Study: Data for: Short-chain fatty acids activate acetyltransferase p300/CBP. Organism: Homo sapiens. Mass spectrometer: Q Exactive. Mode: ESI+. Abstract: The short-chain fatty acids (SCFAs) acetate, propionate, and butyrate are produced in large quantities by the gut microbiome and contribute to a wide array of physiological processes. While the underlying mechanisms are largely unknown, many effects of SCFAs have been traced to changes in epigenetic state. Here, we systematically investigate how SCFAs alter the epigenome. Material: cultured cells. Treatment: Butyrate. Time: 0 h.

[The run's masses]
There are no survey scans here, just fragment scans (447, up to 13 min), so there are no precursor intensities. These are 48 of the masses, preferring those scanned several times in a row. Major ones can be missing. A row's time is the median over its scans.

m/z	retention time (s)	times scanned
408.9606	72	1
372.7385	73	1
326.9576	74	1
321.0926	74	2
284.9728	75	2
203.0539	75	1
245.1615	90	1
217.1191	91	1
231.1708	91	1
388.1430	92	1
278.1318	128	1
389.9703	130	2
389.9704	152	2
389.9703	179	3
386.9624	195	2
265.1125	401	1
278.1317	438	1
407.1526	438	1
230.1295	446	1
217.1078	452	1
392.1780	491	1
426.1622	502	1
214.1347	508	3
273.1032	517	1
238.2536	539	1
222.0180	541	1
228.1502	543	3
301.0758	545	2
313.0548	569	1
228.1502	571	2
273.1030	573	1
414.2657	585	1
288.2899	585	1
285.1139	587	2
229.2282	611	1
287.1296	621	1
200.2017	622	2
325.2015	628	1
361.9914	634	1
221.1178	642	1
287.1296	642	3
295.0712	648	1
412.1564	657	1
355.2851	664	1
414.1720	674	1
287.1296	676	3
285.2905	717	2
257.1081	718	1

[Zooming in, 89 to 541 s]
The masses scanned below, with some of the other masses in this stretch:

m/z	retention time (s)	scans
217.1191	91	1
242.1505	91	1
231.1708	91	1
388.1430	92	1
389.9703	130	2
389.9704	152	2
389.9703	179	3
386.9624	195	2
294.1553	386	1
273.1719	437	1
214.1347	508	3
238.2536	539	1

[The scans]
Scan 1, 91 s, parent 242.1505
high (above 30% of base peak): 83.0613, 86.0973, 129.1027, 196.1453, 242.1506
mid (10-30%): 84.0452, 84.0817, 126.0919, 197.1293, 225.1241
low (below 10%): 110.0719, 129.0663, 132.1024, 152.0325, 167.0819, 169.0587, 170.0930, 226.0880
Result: Composition C11H20N3O3+; not identified further. Confidence 0.99. Likely class: Carboxylic acids and derivatives.
Possible structures (probability):
- Gln-Leu, CC(C)CC(NC(=O)C(N)CCC(N)=O)C(=O)O as [M+H-H2O]+ (0.08)
- CC(C)CC1NC(=O)C(CCC(N)=O)NC1=O as [M+H]+ (0.06)
- Gln-Ile, CCC(C)C(NC(=O)C(N)CCC(N)=O)C(=O)O as [M+H-H2O]+ (0.03)
- none of these (0.83)
Peak assignments:
- 242.1506 C11H20N3O3+ (precursor)
- 225.1241 C11H17N2O3+ (loss of NH3)
- 197.1293 C10H17N2O2+ (loss of CH3NO)
- 196.1453 C10H18N3O+ (loss of CH2O2)
- 170.0930 C7H12N3O2+ (loss of C4H8O)
- 167.0819 C8H11N2O2+ (loss of C3H9NO)
- 132.1024 C6H14NO2+
- 129.1027 C6H13N2O+
- 129.0663 C5H9N2O2+
- 126.0919 C7H12NO+
- 110.0719 C5H8N3+
- 86.0973 C5H12N+
- 84.0817 C5H10N+
- 84.0452 C4H6NO+
- 83.0613 C4H7N2+

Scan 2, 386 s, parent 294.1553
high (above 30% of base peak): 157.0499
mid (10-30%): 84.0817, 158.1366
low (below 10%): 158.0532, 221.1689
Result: Composition C12H24NO7+; not identified further. Confidence 0.99. Likely class: Carboxylic acids and derivatives.
Peak assignments:
- 157.0499 C7H9O4+

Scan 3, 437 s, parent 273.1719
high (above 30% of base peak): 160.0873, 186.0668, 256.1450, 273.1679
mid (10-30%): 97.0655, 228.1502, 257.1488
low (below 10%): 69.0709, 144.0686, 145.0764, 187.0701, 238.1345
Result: Ion formula probably C15H21N4O+. Confidence 0.51.
Peak assignments:
- 256.1450 C15H18N3O+ (loss of NH3)
- 238.1345 C15H16N3+ (loss of H2O + NH3)
- 228.1502 C14H18N3+ (loss of CH3NO)
- 186.0668 C10H8N3O+ (loss of C5H13N)
- 160.0873 C9H10N3+
- 145.0764 C9H9N2+
- 97.0655 C6H9O+
- 69.0709 C5H9+

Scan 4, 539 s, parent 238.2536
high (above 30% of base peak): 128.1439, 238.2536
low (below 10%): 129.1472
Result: Composition C16H32N+; not identified further. Confidence 0.99.
Peak assignments:
- 238.2536 C16H32N+ (precursor)
- 128.1439 C8H18N+

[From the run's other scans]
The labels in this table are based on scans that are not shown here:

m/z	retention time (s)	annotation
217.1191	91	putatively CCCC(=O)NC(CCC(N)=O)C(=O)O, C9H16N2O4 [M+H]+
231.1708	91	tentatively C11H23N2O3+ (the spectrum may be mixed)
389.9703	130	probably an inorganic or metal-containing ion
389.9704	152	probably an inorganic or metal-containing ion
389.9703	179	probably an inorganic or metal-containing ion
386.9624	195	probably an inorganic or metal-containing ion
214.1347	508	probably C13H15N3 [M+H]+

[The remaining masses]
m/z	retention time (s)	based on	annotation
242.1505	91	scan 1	C11H20N3O3+
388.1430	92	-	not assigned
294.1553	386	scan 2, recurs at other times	C12H24NO7+ (perhaps background, or a peak's tail)
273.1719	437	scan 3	tentatively C15H21N4O+
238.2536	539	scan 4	C16H32N+